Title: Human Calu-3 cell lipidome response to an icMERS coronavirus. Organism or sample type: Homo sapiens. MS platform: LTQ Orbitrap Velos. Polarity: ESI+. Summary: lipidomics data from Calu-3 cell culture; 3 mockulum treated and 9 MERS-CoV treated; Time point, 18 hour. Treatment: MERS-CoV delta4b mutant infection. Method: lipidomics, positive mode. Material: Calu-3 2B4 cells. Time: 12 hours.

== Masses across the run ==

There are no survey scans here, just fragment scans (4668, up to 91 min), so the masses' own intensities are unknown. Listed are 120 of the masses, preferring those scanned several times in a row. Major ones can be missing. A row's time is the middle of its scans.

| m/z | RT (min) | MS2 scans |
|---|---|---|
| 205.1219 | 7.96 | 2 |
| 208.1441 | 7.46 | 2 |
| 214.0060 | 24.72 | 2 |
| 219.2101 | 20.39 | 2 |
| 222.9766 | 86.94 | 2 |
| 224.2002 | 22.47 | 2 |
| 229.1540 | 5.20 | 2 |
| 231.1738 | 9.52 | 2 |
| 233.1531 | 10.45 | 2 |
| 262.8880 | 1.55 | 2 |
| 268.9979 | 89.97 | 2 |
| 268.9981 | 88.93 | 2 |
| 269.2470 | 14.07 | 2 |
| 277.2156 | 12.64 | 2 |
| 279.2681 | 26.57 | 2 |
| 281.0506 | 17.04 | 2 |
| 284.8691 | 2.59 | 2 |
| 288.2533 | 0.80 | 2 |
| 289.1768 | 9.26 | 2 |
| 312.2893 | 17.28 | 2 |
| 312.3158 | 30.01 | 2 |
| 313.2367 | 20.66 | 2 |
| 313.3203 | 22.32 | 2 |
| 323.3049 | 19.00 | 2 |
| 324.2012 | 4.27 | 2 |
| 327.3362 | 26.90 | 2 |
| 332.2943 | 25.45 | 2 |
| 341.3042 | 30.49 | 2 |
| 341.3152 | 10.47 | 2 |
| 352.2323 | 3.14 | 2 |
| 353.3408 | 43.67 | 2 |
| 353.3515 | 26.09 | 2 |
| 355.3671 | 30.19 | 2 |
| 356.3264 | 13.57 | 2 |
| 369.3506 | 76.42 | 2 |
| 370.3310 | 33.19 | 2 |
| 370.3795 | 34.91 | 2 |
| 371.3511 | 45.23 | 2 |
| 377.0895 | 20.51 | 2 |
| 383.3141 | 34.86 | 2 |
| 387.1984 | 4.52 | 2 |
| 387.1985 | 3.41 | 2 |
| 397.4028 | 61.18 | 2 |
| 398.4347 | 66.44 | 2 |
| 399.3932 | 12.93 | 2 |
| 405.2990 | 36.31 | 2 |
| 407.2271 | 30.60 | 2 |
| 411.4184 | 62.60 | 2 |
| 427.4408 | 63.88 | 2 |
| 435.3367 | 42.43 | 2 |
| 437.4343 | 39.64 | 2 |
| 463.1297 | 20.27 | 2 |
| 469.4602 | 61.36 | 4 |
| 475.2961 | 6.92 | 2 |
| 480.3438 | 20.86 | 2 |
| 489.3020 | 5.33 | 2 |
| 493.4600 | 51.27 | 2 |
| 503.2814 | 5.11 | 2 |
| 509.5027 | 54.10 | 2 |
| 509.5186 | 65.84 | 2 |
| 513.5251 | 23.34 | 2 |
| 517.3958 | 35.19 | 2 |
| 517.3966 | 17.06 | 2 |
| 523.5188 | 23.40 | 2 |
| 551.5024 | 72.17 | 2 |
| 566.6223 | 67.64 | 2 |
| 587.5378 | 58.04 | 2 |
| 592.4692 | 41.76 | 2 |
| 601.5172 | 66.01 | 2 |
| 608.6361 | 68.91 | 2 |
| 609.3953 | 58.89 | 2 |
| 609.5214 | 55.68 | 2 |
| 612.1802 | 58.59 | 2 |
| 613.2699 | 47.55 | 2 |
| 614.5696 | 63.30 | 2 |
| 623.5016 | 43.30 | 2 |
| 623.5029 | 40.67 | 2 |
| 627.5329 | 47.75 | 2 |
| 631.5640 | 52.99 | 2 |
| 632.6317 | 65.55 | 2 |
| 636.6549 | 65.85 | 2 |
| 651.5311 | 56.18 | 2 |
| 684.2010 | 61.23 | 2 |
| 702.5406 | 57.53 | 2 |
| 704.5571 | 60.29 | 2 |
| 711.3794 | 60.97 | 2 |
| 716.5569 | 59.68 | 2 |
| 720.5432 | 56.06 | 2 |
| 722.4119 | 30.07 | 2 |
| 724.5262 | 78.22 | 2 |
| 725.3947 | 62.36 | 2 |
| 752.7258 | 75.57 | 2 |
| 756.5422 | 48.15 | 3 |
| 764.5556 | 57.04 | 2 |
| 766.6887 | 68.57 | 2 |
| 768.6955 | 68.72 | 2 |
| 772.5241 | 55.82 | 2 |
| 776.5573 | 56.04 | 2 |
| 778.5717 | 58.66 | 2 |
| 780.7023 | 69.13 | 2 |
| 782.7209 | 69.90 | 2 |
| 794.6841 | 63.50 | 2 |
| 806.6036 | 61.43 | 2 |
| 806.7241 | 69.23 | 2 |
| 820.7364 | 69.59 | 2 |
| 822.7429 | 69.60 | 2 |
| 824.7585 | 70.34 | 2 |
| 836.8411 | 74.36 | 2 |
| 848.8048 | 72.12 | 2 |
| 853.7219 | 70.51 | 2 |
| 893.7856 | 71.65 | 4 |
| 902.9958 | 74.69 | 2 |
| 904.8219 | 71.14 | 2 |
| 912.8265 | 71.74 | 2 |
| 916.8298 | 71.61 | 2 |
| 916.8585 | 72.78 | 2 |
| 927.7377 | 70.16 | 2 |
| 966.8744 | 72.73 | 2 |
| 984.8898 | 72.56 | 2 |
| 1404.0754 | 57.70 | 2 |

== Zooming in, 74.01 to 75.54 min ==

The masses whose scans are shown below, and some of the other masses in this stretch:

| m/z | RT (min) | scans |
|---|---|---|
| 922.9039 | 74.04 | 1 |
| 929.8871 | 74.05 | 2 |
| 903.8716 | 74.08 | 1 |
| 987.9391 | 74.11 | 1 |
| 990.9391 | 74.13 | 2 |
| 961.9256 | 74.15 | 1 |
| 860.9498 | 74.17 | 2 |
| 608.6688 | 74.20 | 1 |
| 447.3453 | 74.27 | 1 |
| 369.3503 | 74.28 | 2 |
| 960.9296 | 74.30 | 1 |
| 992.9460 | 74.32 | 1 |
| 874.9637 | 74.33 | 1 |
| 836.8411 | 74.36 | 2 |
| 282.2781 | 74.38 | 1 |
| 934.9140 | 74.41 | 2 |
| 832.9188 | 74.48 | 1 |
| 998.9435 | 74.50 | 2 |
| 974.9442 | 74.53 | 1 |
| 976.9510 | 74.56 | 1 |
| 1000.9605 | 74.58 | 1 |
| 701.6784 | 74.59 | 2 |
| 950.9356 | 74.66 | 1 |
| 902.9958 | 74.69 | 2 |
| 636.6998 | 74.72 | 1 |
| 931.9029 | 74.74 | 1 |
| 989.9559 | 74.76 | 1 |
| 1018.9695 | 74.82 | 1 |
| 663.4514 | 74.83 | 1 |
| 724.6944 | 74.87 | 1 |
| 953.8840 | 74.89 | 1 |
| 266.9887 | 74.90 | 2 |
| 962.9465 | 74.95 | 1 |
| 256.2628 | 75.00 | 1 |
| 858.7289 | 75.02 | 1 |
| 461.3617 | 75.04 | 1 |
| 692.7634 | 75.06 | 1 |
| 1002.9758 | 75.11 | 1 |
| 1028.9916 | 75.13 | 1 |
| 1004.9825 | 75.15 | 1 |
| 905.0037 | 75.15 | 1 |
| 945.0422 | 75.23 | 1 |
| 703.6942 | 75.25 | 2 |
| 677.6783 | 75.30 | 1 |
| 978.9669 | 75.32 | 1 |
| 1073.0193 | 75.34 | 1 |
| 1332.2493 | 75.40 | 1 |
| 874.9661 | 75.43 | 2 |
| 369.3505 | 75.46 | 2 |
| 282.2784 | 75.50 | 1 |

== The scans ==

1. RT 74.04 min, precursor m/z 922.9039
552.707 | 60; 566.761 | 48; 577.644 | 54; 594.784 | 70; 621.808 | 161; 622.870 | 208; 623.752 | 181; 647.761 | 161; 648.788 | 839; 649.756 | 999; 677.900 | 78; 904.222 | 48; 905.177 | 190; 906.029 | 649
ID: Tentative composition C59H118NO5+. What was isolated is the M+2 isotope of that ion.

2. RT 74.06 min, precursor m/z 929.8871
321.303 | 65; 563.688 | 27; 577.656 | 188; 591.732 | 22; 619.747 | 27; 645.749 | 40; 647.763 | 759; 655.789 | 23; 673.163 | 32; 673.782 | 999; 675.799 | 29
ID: Tentative composition C61H117O5+. A better scan would help confirm this.

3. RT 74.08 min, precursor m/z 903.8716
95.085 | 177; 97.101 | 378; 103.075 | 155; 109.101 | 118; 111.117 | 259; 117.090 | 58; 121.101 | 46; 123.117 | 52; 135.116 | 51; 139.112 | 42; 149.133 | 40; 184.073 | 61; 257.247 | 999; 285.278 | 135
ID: Tentative composition C59H115O5+.
Peaks:
- 95.085 C7H11+
- 97.101 C7H13+
- 103.075 C5H11O2+
- 109.101 C8H13+
- 111.117 C8H15+
- 117.090 C6H13O2+
- 121.101 C9H13+
- 123.117 C9H15+
- 135.116 C10H15+
- 139.112 C9H15O+
- 149.133 C11H17+
- 257.247 C16H33O2+
- 285.278 C18H37O2+

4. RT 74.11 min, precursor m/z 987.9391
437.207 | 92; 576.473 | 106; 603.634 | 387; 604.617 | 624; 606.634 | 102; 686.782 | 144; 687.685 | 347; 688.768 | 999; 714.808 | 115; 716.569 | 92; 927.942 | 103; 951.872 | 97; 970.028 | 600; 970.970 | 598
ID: Tentative composition C63H123N2O5+. This ion alone may not settle the call. (p = 0.55).
Peaks:
- 576.473 C36H64O5+•
- 688.768 C48H98N+

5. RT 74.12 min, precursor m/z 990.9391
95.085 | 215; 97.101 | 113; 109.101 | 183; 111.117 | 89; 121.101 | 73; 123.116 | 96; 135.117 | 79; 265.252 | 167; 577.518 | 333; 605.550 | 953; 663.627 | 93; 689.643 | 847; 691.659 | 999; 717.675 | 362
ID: Level 3: TG 60:1 | C63H120O6 | [M+NH4]+.
Peaks:
- 95.085 C7H11+
- 97.101 C7H13+
- 109.101 C8H13+
- 111.117 C8H15+
- 121.101 C9H13+
- 123.116 C9H15+
- 135.117 C10H15+
- 265.252 C18H33O+
- 577.518 C37H69O4+
- 605.550 C39H73O4+
- 663.627 C43H83O4+
- 689.643 C45H85O4+
- 691.659 C45H87O4+
- 717.675 C47H89O4+

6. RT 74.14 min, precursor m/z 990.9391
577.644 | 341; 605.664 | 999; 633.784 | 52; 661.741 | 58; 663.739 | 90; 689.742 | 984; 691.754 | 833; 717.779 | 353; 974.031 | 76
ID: Tentative composition C63H124NO6+. (p = 0.71).
Peaks:
- 663.739 C46H95O+

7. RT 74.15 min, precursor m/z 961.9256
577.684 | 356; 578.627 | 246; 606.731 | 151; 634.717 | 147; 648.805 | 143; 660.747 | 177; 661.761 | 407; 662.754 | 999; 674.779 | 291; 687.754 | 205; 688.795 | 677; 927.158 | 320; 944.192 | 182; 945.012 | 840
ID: Tentative composition C61H121N2O5+. This ion alone may not settle the call.

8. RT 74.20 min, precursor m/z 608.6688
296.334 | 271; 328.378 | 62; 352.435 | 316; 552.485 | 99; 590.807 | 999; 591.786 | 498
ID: Reads as inorganic or metal-containing ion. (p = 0.80)

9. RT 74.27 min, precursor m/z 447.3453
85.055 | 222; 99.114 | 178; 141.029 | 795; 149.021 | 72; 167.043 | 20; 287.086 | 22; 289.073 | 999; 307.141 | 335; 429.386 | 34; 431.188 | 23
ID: Tentative composition C28H47O4+. A better scan would help confirm this. Much of the strong signal is not assigned to this ion.

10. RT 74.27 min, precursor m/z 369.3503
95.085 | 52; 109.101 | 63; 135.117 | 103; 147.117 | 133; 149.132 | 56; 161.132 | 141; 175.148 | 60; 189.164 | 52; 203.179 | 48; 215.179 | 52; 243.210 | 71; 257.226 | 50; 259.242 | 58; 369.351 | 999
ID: The ion is C27H45+. (p = 1.00).
Peaks:
- 95.085 C7H11+
- 109.101 C8H13+
- 135.117 C10H15+
- 147.117 C11H15+
- 149.132 C11H17+
- 161.132 C12H17+
- 175.148 C13H19+ loss of C14H26
- 189.164 C14H21+ loss of C13H24
- 203.179 C15H23+ loss of C12H22
- 215.179 C16H23+ loss of C11H22
- 243.210 C18H27+ loss of C9H18
- 257.226 C19H29+ loss of C8H16
- 259.242 C19H31+ loss of C8H14
- 369.351 precursor

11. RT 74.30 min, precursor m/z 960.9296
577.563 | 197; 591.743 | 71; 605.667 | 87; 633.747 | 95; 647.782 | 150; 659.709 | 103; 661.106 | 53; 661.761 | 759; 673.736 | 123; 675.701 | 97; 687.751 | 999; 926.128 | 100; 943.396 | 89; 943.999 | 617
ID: Tentative composition C62H122NO5+. A better scan would help confirm this.

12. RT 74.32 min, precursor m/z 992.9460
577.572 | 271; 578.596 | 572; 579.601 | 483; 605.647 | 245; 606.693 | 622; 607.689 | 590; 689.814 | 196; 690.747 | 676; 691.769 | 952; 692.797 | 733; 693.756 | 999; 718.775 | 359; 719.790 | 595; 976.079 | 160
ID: Tentative composition C63H124NO6+. What was isolated is the M+2 isotope of that ion.

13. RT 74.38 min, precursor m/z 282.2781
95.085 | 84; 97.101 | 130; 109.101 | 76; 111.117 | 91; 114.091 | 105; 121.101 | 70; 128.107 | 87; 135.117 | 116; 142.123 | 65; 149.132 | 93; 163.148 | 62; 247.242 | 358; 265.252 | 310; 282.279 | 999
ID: FA 18:1 amide, C18H35NO, [M+H]+ (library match).
Peaks:
- 95.085 C7H11+ loss of C11H25NO
- 97.101 C7H13+ loss of C11H23NO
- 109.101 C8H13+ loss of C10H23NO
- 111.117 C8H15+ loss of C10H21NO
- 114.091 C6H12NO+ loss of C12H24
- 121.101 C9H13+
- 128.107 C7H14NO+ loss of C11H22
- 135.117 C10H15+
- 142.123 C8H16NO+ loss of C10H20
- 149.132 C11H17+
- 247.242 C18H31+ loss of H2O + NH3
- 265.252 C18H33O+ loss of NH3
- 282.279 precursor

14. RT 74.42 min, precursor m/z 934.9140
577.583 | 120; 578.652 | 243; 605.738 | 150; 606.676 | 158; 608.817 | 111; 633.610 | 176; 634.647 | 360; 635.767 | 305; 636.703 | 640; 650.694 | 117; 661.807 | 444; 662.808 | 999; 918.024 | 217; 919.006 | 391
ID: Tentative composition C60H120NO5+.

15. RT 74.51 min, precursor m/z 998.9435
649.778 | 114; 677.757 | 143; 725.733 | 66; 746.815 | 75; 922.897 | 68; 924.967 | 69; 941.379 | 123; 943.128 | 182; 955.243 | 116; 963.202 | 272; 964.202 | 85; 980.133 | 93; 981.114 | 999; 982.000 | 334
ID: Tentative composition C65H124NO5+. A better scan would help confirm this.

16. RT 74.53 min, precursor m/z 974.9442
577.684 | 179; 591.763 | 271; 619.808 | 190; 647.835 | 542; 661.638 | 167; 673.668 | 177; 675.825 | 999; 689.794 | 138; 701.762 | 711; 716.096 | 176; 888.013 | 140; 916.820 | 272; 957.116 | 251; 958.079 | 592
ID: Tentative composition C63H124NO5+. A better scan would help confirm this.

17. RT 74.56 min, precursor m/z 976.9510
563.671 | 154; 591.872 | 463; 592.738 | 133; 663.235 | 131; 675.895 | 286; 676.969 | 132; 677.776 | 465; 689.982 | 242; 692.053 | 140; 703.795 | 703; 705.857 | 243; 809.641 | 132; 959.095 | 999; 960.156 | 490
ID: Tentative composition C63H124NO5+. What was isolated is the M+2 isotope of that ion.

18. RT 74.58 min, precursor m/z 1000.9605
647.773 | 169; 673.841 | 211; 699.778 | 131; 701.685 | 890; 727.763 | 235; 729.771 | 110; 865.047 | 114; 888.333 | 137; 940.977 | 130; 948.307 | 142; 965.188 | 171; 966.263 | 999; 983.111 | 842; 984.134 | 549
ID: Tentative composition C65H126NO5+.

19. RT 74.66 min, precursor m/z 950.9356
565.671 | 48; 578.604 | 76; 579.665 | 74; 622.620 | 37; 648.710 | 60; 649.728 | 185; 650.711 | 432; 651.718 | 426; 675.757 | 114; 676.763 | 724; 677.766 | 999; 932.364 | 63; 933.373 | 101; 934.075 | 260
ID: Tentative composition C61H122NO5+. What was isolated is the M+2 isotope of that ion.

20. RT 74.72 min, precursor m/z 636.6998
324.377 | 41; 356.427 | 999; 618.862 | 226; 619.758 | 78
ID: Tentative composition C43H90NO+.

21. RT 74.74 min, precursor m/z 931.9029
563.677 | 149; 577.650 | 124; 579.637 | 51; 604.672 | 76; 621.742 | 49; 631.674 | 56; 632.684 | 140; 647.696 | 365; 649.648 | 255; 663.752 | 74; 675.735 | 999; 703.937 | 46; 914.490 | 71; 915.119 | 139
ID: Tentative composition C61H119O5+.
Peaks:
- 631.674 C44H87O+
- 649.648 C43H85O3+
- 675.735 C47H95O+

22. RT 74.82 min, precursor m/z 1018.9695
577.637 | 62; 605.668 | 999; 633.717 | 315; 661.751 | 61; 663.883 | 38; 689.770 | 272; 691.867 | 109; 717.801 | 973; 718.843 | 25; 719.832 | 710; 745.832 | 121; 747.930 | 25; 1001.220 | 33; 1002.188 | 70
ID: Tentative composition C65H128NO6+. A better scan would help confirm this.

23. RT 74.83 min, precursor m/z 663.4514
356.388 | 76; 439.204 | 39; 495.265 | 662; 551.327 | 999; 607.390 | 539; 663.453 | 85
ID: Tentatively Tris(2,4-di-tert-butylphenyl)phosphate, CC(C)(C)c1ccc(OP(=O)(Oc2ccc(C(C)(C)C)cc2C(C)(C)C)Oc2ccc(C(C)(C)C)cc2C(C)(C)C)c(C(C)(C)C)c1 (C42H63O4P, [M+H]+). (p = 0.54).
Possible structures for C42H63O4P [M+H]+ (probability):
- Tris(2,4-di-tert-butylphenyl)phosphate, CC(C)(C)c1ccc(OP(=O)(Oc2ccc(C(C)(C)C)cc2C(C)(C)C)Oc2ccc(C(C)(C)C)cc2C(C)(C)C)c(C(C)(C)C)c1 (0.54)
- tris(3,5-ditert-butylphenyl) phosphate, CC(C)(C)c1cc(OP(=O)(Oc2cc(C(C)(C)C)cc(C(C)(C)C)c2)Oc2cc(C(C)(C)C)cc(C(C)(C)C)c2)cc(C(C)(C)C)c1 (0.04)
- something else (0.42)
Peaks:
- 495.265 C30H40O4P+ loss of C12H24
- 551.327 C34H48O4P+ loss of C8H16
- 607.390 C38H56O4P+ loss of C4H8
- 663.453 precursor

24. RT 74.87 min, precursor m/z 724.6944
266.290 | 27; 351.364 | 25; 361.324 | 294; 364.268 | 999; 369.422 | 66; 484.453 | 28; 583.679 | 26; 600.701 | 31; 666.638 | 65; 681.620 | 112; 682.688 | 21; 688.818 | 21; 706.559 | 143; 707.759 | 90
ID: Tentative composition C49H90NO2+. A better scan would help confirm this. Much of the strong signal is not assigned to this ion.

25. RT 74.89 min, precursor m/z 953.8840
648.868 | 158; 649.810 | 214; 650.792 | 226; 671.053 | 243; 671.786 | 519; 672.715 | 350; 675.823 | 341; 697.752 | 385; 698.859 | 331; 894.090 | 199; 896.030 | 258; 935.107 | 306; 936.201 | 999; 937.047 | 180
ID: Tentative composition C61H118NaO5+. This ion alone may not settle the call.

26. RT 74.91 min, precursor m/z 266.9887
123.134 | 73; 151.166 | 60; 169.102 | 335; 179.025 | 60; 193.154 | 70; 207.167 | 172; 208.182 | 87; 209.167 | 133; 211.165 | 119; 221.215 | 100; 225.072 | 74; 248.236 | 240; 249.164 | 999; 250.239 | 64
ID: Reads as inorganic or metal-containing ion. A better scan would help confirm this. (p = 0.78)

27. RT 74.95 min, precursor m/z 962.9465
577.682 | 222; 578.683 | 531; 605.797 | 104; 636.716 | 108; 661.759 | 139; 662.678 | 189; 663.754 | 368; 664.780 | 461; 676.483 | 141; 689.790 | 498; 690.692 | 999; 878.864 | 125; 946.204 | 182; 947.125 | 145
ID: Tentative composition C62H124NO5+. A better scan would help confirm this.

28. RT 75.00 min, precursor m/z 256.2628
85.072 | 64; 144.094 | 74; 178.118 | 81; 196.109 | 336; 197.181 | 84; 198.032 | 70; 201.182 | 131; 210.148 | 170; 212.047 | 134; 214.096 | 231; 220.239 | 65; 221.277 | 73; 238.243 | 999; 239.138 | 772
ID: Tentative composition C16H34NO+. Much of the strong signal is not assigned to this ion.

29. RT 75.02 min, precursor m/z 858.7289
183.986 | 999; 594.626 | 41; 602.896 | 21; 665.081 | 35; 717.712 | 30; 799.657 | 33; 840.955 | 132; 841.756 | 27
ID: Tentative composition C50H101NO7P+. A better scan would help confirm this.

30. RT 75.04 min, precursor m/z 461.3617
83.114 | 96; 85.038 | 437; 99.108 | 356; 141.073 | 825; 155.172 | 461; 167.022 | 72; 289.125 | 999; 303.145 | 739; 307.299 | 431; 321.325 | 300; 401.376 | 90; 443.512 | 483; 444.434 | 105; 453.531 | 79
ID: Tentative composition C29H49O4+. A better scan would help confirm this. Much of the strong signal is not assigned to this ion.

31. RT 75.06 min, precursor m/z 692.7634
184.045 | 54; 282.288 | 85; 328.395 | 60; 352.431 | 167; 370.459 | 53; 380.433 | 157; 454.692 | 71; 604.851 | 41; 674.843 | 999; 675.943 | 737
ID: Reads as inorganic or metal-containing ion. A better scan would help confirm this. (p = 0.74)

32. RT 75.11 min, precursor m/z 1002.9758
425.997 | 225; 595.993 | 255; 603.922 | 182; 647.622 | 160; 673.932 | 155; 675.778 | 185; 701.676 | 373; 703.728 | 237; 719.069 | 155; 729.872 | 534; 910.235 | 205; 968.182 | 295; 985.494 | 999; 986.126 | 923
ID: Tentative composition C65H128NO5+.

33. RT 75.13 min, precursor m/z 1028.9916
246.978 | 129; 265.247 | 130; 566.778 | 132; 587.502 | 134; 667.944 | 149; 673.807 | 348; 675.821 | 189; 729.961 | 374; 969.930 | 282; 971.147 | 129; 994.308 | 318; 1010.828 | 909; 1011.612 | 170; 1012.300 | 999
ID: Tentative composition C67H130NO5+. A better scan would help confirm this.

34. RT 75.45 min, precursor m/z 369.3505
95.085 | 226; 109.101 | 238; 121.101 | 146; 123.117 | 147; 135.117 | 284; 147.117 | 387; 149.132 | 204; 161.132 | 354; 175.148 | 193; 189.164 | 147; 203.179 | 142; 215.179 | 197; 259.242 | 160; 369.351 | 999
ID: The ion is C27H45+. (p = 1.00).
Peaks:
- 95.085 C7H11+
- 109.101 C8H13+
- 121.101 C9H13+
- 123.117 C9H15+
- 135.117 C10H15+
- 147.117 C11H15+
- 149.132 C11H17+
- 161.132 C12H17+
- 175.148 C13H19+ loss of C14H26
- 189.164 C14H21+ loss of C13H24
- 203.179 C15H23+ loss of C12H22
- 215.179 C16H23+ loss of C11H22
- 259.242 C19H31+ loss of C8H14
- 369.351 precursor

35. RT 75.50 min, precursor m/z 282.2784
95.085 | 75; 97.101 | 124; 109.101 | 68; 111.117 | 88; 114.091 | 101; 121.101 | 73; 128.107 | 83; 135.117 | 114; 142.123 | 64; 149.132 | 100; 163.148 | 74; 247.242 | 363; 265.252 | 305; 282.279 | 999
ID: FA 18:1 amide, C18H35NO, [M+H]+ (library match).
Peaks:
- 95.085 C7H11+ loss of C11H25NO
- 97.101 C7H13+ loss of C11H23NO
- 109.101 C8H13+ loss of C10H23NO
- 111.117 C8H15+ loss of C10H21NO
- 114.091 C6H12NO+ loss of C12H24
- 121.101 C9H13+
- 128.107 C7H14NO+ loss of C11H22
- 135.117 C10H15+
- 142.123 C8H16NO+ loss of C10H20
- 149.132 C11H17+
- 247.242 C18H31+ loss of H2O + NH3
- 265.252 C18H33O+ loss of NH3
- 282.279 precursor

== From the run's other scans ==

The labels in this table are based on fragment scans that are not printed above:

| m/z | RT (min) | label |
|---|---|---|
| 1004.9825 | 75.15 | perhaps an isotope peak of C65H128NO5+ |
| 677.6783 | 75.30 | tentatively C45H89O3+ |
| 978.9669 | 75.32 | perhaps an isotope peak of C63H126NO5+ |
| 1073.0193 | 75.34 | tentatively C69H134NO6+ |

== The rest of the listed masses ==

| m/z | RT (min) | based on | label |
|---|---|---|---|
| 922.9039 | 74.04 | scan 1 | perhaps an isotope peak of C59H118NO5+ |
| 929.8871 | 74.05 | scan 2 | tentatively C61H117O5+ |
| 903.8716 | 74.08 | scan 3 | tentatively C59H115O5+ |
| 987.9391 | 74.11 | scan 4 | tentatively C63H123N2O5+ |
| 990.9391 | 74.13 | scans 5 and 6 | TG 60:1, C63H120O6 [M+NH4]+ |
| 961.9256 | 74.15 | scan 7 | tentatively C61H121N2O5+ |
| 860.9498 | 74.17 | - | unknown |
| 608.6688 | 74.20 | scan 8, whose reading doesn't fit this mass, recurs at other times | unknown (perhaps background, or a peak's tail) |
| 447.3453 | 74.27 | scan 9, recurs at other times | tentatively C28H47O4+ (the spectrum may be mixed) (perhaps background, or a peak's tail) |
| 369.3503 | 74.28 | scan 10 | C27H45+ |
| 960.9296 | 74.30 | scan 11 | tentatively C62H122NO5+ |
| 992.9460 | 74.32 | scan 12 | perhaps an isotope peak of C63H124NO6+ |
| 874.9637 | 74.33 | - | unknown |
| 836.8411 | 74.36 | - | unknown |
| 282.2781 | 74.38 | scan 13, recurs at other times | putatively FA 18:1 amide, C18H35NO [M+H]+, usually a lab contaminant (perhaps background, or a peak's tail) |
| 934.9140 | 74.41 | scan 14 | tentatively C60H120NO5+ |
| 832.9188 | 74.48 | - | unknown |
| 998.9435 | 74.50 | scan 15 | tentatively C65H124NO5+ |
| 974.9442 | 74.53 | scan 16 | tentatively C63H124NO5+ |
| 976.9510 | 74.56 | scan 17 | perhaps an isotope peak of C63H124NO5+ |
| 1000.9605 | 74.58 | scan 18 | tentatively C65H126NO5+ |
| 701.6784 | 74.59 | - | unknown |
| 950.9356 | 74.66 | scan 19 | perhaps an isotope peak of C61H122NO5+ |
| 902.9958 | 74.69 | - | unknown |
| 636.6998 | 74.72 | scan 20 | tentatively C43H90NO+ |
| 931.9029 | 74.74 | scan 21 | tentatively C61H119O5+ |
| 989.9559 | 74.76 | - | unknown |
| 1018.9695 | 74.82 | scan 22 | tentatively C65H128NO6+ |
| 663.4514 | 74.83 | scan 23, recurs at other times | tentatively Tris(2,4-di-tert-butylphenyl)phosphate, C42H63O4P [M+H]+, usually a lab contaminant (perhaps background, or a peak's tail) |
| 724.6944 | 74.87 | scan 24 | tentatively C49H90NO2+ (the spectrum may be mixed) |
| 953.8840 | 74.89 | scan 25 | tentatively C61H118NaO5+ |
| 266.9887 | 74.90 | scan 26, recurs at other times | probably an inorganic or metal-containing ion (perhaps background, or a peak's tail) |
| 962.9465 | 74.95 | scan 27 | tentatively C62H124NO5+ |
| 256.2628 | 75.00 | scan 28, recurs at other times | tentatively C16H34NO+ (the spectrum may be mixed) (perhaps background, or a peak's tail) |
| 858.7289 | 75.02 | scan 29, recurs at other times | tentatively C50H101NO7P+ (perhaps background, or a peak's tail) |
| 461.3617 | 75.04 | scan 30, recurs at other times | tentatively C29H49O4+ (the spectrum may be mixed) (perhaps background, or a peak's tail) |
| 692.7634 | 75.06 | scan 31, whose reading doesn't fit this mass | unknown |
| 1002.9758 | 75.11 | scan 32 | tentatively C65H128NO5+ |
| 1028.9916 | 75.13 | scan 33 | tentatively C67H130NO5+ |
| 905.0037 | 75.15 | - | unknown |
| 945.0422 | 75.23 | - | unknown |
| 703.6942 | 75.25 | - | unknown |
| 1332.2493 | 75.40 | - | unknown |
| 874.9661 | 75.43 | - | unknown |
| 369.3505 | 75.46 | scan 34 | C27H45+ |
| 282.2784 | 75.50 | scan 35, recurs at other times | putatively FA 18:1 amide, C18H35NO [M+H]+, usually a lab contaminant (perhaps background, or a peak's tail) |